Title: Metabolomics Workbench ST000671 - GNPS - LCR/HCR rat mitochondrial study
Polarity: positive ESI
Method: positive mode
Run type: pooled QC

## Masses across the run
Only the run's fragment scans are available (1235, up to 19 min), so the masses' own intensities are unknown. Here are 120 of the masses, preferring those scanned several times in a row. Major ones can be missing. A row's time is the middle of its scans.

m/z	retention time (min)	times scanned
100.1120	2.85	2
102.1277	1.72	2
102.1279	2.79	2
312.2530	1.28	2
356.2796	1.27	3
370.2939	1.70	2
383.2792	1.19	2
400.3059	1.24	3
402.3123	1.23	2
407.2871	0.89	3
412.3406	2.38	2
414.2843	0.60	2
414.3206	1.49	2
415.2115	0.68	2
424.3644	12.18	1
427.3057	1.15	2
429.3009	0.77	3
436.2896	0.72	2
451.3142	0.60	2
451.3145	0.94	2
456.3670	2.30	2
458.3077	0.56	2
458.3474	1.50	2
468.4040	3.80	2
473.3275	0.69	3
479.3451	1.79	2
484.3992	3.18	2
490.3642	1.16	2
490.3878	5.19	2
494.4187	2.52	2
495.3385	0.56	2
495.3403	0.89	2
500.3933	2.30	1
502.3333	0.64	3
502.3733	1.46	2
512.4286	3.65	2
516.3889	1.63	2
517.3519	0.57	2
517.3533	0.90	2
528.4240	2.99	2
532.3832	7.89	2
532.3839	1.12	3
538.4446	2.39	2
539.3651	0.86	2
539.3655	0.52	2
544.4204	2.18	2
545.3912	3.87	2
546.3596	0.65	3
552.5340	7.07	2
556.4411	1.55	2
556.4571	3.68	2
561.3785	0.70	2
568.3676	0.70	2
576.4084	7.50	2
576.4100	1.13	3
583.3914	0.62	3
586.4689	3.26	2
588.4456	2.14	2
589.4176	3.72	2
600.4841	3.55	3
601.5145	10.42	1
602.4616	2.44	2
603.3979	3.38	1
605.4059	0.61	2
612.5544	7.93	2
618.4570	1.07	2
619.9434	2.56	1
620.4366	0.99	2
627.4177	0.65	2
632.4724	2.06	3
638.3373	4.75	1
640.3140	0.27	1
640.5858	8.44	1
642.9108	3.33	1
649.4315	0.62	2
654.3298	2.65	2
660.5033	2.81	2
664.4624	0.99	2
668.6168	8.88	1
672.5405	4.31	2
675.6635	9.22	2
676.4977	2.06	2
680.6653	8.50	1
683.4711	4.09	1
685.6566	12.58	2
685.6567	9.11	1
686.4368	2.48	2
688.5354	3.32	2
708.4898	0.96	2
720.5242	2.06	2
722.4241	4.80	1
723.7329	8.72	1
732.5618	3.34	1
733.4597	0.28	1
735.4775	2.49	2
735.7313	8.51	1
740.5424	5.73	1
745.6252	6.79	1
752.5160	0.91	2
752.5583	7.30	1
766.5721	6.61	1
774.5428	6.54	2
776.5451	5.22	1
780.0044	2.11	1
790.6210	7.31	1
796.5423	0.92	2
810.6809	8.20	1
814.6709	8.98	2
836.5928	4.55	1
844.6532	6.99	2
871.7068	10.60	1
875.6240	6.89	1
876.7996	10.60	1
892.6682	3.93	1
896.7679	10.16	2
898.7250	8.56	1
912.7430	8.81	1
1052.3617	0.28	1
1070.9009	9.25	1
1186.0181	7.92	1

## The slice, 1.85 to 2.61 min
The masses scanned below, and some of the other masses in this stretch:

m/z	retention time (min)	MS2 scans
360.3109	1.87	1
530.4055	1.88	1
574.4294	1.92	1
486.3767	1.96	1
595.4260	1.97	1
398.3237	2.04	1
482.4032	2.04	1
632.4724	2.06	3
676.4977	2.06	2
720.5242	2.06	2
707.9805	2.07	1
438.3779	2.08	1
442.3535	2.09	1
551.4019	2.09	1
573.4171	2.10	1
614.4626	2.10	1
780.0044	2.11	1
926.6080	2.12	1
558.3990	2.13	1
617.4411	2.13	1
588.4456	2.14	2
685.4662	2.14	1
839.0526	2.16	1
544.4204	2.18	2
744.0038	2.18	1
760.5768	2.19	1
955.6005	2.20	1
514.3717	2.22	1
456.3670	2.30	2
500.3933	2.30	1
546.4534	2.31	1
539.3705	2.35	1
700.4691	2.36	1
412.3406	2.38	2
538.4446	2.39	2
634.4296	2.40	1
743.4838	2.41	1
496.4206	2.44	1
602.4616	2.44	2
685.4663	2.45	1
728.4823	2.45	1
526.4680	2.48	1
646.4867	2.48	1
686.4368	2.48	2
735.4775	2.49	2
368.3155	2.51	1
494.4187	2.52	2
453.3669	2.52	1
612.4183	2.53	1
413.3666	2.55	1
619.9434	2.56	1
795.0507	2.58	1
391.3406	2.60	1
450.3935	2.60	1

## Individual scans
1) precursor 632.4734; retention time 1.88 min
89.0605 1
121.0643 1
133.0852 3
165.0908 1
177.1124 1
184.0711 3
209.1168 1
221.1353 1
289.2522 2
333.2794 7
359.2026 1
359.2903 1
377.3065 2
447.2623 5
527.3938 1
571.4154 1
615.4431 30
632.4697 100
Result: Tentative composition C34H66NO9+.

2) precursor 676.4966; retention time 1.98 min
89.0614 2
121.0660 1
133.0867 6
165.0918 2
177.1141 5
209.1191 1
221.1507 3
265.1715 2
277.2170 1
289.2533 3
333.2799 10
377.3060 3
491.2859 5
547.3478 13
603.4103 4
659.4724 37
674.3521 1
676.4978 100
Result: Likely formula C36H66O10 ([M+NH4]+, ion C36H70NO10+).
Peaks: m/z 165.0918 C10H13O2+; m/z 289.2533 C20H33O+; m/z 333.2799 C22H37O2+; m/z 491.2859 C24H43O10+; m/z 547.3478 C28H51O10+; m/z 603.4103 C32H59O10+; m/z 659.4724 C36H67O10+; m/z 676.4978 C36H70NO10+ (precursor)

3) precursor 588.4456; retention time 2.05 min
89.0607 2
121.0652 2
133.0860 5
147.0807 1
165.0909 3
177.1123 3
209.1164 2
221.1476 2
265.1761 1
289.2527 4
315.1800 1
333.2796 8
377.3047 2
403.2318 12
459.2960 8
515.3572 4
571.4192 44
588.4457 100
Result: Likely formula C32H58O8 ([M+NH4]+, ion C32H62NO8+).
Peaks: m/z 121.0652 C8H9O+; m/z 165.0909 C10H13O2+; m/z 209.1164 C12H17O3+; m/z 289.2527 C20H33O+; m/z 403.2318 C20H35O8+; m/z 459.2960 C24H43O8+; m/z 515.3572 C28H51O8+; m/z 571.4192 C32H59O8+; m/z 588.4457 C32H62NO8+ (precursor)

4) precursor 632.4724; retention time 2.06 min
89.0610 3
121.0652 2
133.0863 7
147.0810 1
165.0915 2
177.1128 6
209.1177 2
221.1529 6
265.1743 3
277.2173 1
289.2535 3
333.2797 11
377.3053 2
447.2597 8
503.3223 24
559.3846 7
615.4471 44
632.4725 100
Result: Tentative composition C34H66NO9+.
Peaks: m/z 165.0915 C10H13O2+; m/z 221.1529 C14H21O2+; m/z 289.2535 C20H33O+; m/z 333.2797 C22H37O2+; m/z 447.2597 C22H39O9+; m/z 503.3223 C26H47O9+; m/z 559.3846 C30H55O9+; m/z 615.4471 C34H63O9+; m/z 632.4725 C34H66NO9+ (precursor)
Structure candidates for C34H62O9 [M+NH4]+, most likely first: CC(C)(C)CC(C)(C)c1ccc(OCCOCCOCCOCCOCCOCCOCCOCCO)c(C(C)(C)C)c1 (in silico): 10%; CC(C)(C)c1ccc(OCCOCCOCCOCCOCCOCCOCCOCCO)c(C(C)(C)C)c1C(C)(C)C: 7%; CC(C)(C)c1cc(C(C)(C)C)c(OCCOCCOCCOCCOCCOCCOCCOCCO)c(C(C)(C)C)c1 (in silico): 3%; not listed: 80%

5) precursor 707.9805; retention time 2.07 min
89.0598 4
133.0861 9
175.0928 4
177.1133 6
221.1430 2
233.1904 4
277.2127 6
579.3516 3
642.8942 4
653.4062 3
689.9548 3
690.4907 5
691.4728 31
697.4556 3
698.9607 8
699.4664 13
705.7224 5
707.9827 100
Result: Low-mass fragments fit 133.0861 C6H13O3+, 89.0598 C4H9O2+.

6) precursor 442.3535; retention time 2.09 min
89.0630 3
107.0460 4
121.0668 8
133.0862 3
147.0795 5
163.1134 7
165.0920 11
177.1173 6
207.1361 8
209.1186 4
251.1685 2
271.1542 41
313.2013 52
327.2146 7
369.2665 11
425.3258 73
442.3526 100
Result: Low-mass fragments fit 165.0920 C10H13O2+. Tentative formulas, best first: C25H48NO5+ 0.48.

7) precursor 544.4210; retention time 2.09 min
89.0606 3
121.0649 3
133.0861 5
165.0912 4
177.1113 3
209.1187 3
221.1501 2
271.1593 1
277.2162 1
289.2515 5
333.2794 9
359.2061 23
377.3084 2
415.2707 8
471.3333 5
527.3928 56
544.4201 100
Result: Likely formula C30H54O7 ([M+NH4]+, ion C30H58NO7+).
Peaks: m/z 121.0649 C8H9O+; m/z 165.0912 C10H13O2+; m/z 289.2515 C20H33O+; m/z 359.2061 C18H31O7+; m/z 415.2707 C22H39O7+; m/z 471.3333 C26H47O7+; m/z 527.3928 C30H55O7+; m/z 544.4201 C30H58NO7+ (precursor)
Structure candidates for C30H54O7 [M+NH4]+, most likely first: CC(C)(C)CC(C)(C)c1ccc(OCCOCCOCCOCCOCCOCCO)c(C(C)(C)C)c1 (in silico): 11%; not listed: 89%

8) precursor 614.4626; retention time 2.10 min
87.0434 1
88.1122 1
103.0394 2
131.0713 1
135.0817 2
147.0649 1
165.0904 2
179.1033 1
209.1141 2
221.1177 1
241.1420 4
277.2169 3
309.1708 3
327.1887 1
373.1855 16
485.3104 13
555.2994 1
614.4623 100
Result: Low-mass fragments fit 103.0394 C4H7O3+, 88.1122 C5H14N+, 87.0434 C4H7O2+.

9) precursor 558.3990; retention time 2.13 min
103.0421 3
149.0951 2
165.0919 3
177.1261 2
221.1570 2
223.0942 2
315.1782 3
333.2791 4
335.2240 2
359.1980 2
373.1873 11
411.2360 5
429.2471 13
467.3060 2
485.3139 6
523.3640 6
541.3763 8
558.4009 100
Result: Mass differences fit NH3 to 541.3763, H2O + NH3 to 523.3640. Low-mass fragments fit 165.0919 C10H13O2+.

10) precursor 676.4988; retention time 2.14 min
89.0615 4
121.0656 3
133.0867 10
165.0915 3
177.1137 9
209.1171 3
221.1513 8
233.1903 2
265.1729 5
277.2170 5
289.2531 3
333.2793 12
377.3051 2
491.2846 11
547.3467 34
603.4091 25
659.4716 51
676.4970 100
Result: Likely formula C36H66O10 ([M+NH4]+, ion C36H70NO10+).
Peaks: m/z 121.0656 C8H9O+; m/z 165.0915 C10H13O2+; m/z 209.1171 C12H17O3+; m/z 233.1903 C16H25O+; m/z 277.2170 C18H29O2+; m/z 289.2531 C20H33O+; m/z 333.2793 C22H37O2+; m/z 491.2846 C24H43O10+; m/z 547.3467 C28H51O10+; m/z 603.4091 C32H59O10+; m/z 659.4716 C36H67O10+; m/z 676.4970 C36H70NO10+ (precursor)

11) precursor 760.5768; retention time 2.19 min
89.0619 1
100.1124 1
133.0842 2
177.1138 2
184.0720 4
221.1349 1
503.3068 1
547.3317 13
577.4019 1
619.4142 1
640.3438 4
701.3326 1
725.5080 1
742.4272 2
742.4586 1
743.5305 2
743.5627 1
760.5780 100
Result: Tentative composition C38H82NO13+. The call may need more than this one scan.

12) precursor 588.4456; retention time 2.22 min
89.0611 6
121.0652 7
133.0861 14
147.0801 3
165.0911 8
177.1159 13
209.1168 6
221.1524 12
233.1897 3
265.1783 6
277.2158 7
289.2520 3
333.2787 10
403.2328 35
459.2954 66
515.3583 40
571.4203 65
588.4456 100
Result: Likely formula C32H58O8 ([M+NH4]+, ion C32H62NO8+).
Peaks: m/z 121.0652 C8H9O+; m/z 147.0801 C10H11O+; m/z 165.0911 C10H13O2+; m/z 177.1159 C11H15NO+•; m/z 209.1168 C12H17O3+; m/z 233.1897 C16H25O+; m/z 277.2158 C18H29O2+; m/z 289.2520 C20H33O+; m/z 403.2328 C20H35O8+; m/z 459.2954 C24H43O8+; m/z 515.3583 C28H51O8+; m/z 571.4203 C32H59O8+; m/z 588.4456 C32H62NO8+ (precursor)

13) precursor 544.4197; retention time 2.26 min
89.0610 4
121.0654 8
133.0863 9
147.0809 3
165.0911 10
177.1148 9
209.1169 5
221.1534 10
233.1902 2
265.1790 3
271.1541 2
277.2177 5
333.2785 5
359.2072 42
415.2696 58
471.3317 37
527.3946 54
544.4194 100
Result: Likely formula C30H54O7 ([M+NH4]+, ion C30H58NO7+).
Peaks: m/z 121.0654 C8H9O+; m/z 147.0809 C10H11O+; m/z 165.0911 C10H13O2+; m/z 209.1169 C12H17O3+; m/z 221.1534 C14H21O2+; m/z 233.1902 C16H25O+; m/z 265.1790 C16H25O3+; m/z 271.1541 C14H23O5+; m/z 277.2177 C18H29O2+; m/z 359.2072 C18H31O7+; m/z 415.2696 C22H39O7+; m/z 471.3317 C26H47O7+; m/z 527.3946 C30H55O7+; m/z 544.4194 C30H58NO7+ (precursor)
Structure candidates for C30H54O7 [M+NH4]+, most likely first: CC(C)(C)CC(C)(C)c1ccc(OCCOCCOCCOCCOCCOCCO)c(C(C)(C)C)c1 (in silico): 11%; not listed: 89%

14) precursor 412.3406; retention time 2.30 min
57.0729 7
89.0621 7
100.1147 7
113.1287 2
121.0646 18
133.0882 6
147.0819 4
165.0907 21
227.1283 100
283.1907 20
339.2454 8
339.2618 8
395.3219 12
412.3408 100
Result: Likely formula C24H42O4 ([M+NH4]+, ion C24H46NO4+).
Peaks: m/z 121.0646 C8H9O+; m/z 165.0907 C10H13O2+; m/z 227.1283 C12H19O4+; m/z 283.1907 C16H27O4+; m/z 412.3408 C24H46NO4+ (precursor)
Structure candidates for C24H42O4 [M+NH4]+, most likely first: 2-[2-(2-dodecoxyethoxy)ethoxy]ethoxybenzene, CCCCCCCCCCCCOCCOCCOCCOc1ccccc1: 26%; not listed: 74%

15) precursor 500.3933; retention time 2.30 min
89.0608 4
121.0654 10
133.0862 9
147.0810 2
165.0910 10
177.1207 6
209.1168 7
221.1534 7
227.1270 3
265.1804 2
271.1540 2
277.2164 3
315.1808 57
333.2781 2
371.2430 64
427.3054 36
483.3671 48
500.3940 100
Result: Likely formula C28H50O6 ([M+NH4]+, ion C28H54NO6+).
Peaks: m/z 121.0654 C8H9O+; m/z 165.0910 C10H13O2+; m/z 209.1168 C12H17O3+; m/z 221.1534 C14H21O2+; m/z 227.1270 C12H19O4+; m/z 315.1808 C16H27O6+; m/z 371.2430 C20H35O6+; m/z 427.3054 C24H43O6+; m/z 483.3671 C28H51O6+; m/z 500.3940 C28H54NO6+ (precursor)

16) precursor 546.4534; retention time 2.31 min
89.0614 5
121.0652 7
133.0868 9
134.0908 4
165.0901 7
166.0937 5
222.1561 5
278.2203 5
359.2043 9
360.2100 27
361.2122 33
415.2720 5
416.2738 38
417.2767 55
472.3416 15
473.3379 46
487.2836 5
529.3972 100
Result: Low-mass fragments fit 133.0868 C6H13O3+, 121.0652 C8H9O+.

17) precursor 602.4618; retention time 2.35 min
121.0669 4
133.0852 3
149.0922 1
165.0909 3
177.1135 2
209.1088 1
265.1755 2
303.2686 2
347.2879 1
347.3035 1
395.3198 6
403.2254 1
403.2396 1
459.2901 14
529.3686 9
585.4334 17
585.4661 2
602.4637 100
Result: Tentative composition C33H64NO8+. This scan alone may not settle the call.

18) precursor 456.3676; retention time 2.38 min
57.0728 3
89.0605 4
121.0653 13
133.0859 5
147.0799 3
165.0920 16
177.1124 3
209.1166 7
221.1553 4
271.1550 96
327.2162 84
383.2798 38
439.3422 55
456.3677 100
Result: Likely formula C26H46O5 ([M+NH4]+, ion C26H50NO5+).
Peaks: m/z 121.0653 C8H9O+; m/z 165.0920 C10H13O2+; m/z 209.1166 C12H17O3+; m/z 271.1550 C14H23O5+; m/z 327.2162 C18H31O5+; m/z 383.2798 C22H39O5+; m/z 439.3422 C26H47O5+; m/z 456.3677 C26H50NO5+ (precursor)

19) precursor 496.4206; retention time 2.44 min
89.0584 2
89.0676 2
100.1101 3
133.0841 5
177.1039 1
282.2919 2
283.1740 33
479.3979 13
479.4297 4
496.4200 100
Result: Tentative composition C26H58NO7+. This scan alone may not settle the call.
Peaks: m/z 283.1740 C12H27O7+; m/z 496.4200 C26H58NO7+ (precursor)
Structure candidates for C26H54O7 [M+NH4]+, most likely first: 3,6,9,12,15,18-Hexaoxadotriacontan-1-ol, CCCCCCCCCCCCCCOCCOCCOCCOCCOCCOCCO: 27%; not listed: 73%

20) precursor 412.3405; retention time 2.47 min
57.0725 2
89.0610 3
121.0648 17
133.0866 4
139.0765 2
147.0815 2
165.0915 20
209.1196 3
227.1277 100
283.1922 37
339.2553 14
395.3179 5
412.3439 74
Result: The ion is C24H46NO4+.
Peaks: m/z 121.0648 C8H9O+; m/z 165.0915 C10H13O2+; m/z 227.1277 C12H19O4+; m/z 283.1922 C16H27O4+; m/z 395.3179 C24H43O4+; m/z 412.3439 C24H46NO4+ (precursor)

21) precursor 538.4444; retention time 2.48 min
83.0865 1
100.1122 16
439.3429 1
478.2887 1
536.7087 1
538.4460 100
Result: Low-mass fragments fit 100.1122 C6H14N+. Tentative formulas, best first: C32H60NO5+ 0.36.

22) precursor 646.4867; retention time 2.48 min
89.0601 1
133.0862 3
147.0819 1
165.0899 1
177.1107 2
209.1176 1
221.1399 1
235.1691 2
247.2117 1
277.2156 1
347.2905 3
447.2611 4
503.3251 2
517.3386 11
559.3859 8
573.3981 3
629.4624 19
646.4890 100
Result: Likely formula C35H64O9 ([M+NH4]+, ion C35H68NO9+).
Peaks: m/z 209.1176 C12H17O3+; m/z 235.1691 C15H23O2+; m/z 277.2156 C18H29O2+; m/z 447.2611 C22H39O9+; m/z 517.3386 C27H49O9+; m/z 559.3859 C30H55O9+; m/z 573.3981 C31H57O9+; m/z 629.4624 C35H65O9+; m/z 646.4890 C35H68NO9+ (precursor)

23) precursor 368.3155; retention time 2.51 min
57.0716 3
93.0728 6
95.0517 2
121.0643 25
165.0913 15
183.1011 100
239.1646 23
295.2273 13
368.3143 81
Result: Likely formula C22H38O3 ([M+NH4]+, ion C22H42NO3+).
Peaks: m/z 121.0643 C8H9O+; m/z 165.0913 C10H13O2+; m/z 183.1011 C10H15O3+; m/z 239.1646 C14H23O3+; m/z 295.2273 C18H31O3+; m/z 368.3143 C22H42NO3+ (precursor)

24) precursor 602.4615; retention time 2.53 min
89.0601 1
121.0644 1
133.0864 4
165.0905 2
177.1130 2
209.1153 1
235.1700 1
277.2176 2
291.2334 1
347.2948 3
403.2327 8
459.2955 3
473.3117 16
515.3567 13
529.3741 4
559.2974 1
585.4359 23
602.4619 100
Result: Likely formula C33H60O8 ([M+NH4]+, ion C33H64NO8+).
Peaks: m/z 121.0644 C8H9O+; m/z 165.0905 C10H13O2+; m/z 235.1700 C15H23O2+; m/z 277.2176 C18H29O2+; m/z 291.2334 C19H31O2+; m/z 403.2327 C20H35O8+; m/z 459.2955 C24H43O8+; m/z 473.3117 C25H45O8+; m/z 515.3567 C28H51O8+; m/z 529.3741 C29H53O8+; m/z 585.4359 C33H61O8+; m/z 602.4619 C33H64NO8+ (precursor)

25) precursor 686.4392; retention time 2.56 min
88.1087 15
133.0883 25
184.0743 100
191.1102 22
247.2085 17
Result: A weak lead: PS 30:2, C36H66NO10P, [M+H-H2O]+.
Peaks: m/z 184.0743 C5H15NO4P+

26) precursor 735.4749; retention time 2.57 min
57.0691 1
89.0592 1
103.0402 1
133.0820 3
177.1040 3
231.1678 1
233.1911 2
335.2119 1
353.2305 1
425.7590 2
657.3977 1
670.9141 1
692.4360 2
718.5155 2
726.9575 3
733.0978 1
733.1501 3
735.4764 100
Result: Low-mass fragments fit 89.0592 C4H9O2+, 57.0691 C4H9+.

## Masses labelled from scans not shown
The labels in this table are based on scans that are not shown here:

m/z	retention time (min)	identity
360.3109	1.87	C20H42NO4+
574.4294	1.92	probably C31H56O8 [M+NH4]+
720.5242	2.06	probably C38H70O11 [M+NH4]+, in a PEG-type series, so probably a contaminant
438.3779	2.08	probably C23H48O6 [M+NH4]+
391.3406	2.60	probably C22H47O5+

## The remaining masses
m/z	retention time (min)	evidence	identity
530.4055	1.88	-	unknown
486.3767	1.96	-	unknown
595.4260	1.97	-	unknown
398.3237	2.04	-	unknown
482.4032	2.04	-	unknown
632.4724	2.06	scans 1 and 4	tentatively C34H66NO9+, in a PEG-type series, so probably a contaminant
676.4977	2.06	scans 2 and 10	probably C36H66O10 [M+NH4]+, in a PEG-type series, so probably a contaminant
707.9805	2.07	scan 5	unknown
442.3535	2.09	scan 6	unknown
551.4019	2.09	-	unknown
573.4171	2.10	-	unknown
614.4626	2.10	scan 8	unknown
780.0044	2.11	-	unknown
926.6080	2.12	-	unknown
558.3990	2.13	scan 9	unknown
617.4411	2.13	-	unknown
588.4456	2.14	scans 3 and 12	probably C32H58O8 [M+NH4]+, in a PEG-type series, so probably a contaminant
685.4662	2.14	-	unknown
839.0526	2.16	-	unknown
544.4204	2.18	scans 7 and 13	probably C30H54O7 [M+NH4]+, in a PEG-type series, so probably a contaminant
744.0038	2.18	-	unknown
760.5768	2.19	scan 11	tentatively C38H82NO13+
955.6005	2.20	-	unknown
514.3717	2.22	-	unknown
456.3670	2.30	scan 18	probably C26H46O5 [M+NH4]+, in a PEG-type series, so probably a contaminant
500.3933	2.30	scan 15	probably C28H50O6 [M+NH4]+, in a PEG-type series, so probably a contaminant
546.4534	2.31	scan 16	unknown
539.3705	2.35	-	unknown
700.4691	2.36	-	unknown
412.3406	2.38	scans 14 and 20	probably C24H42O4 [M+NH4]+, in a PEG-type series, so probably a contaminant
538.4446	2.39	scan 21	unknown
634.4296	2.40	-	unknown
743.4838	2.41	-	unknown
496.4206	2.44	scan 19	tentatively C26H58NO7+
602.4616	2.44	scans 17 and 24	probably C33H60O8 [M+NH4]+, in a PEG-type series, so probably a contaminant
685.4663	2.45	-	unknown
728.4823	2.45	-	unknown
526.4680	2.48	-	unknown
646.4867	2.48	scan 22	probably C35H64O9 [M+NH4]+, in a PEG-type series, so probably a contaminant
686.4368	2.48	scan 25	tentatively PS 30:2, C36H66NO10P [M+H-H2O]+
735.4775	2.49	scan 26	unknown
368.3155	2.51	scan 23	probably C22H38O3 [M+NH4]+, in a PEG-type series, so probably a contaminant
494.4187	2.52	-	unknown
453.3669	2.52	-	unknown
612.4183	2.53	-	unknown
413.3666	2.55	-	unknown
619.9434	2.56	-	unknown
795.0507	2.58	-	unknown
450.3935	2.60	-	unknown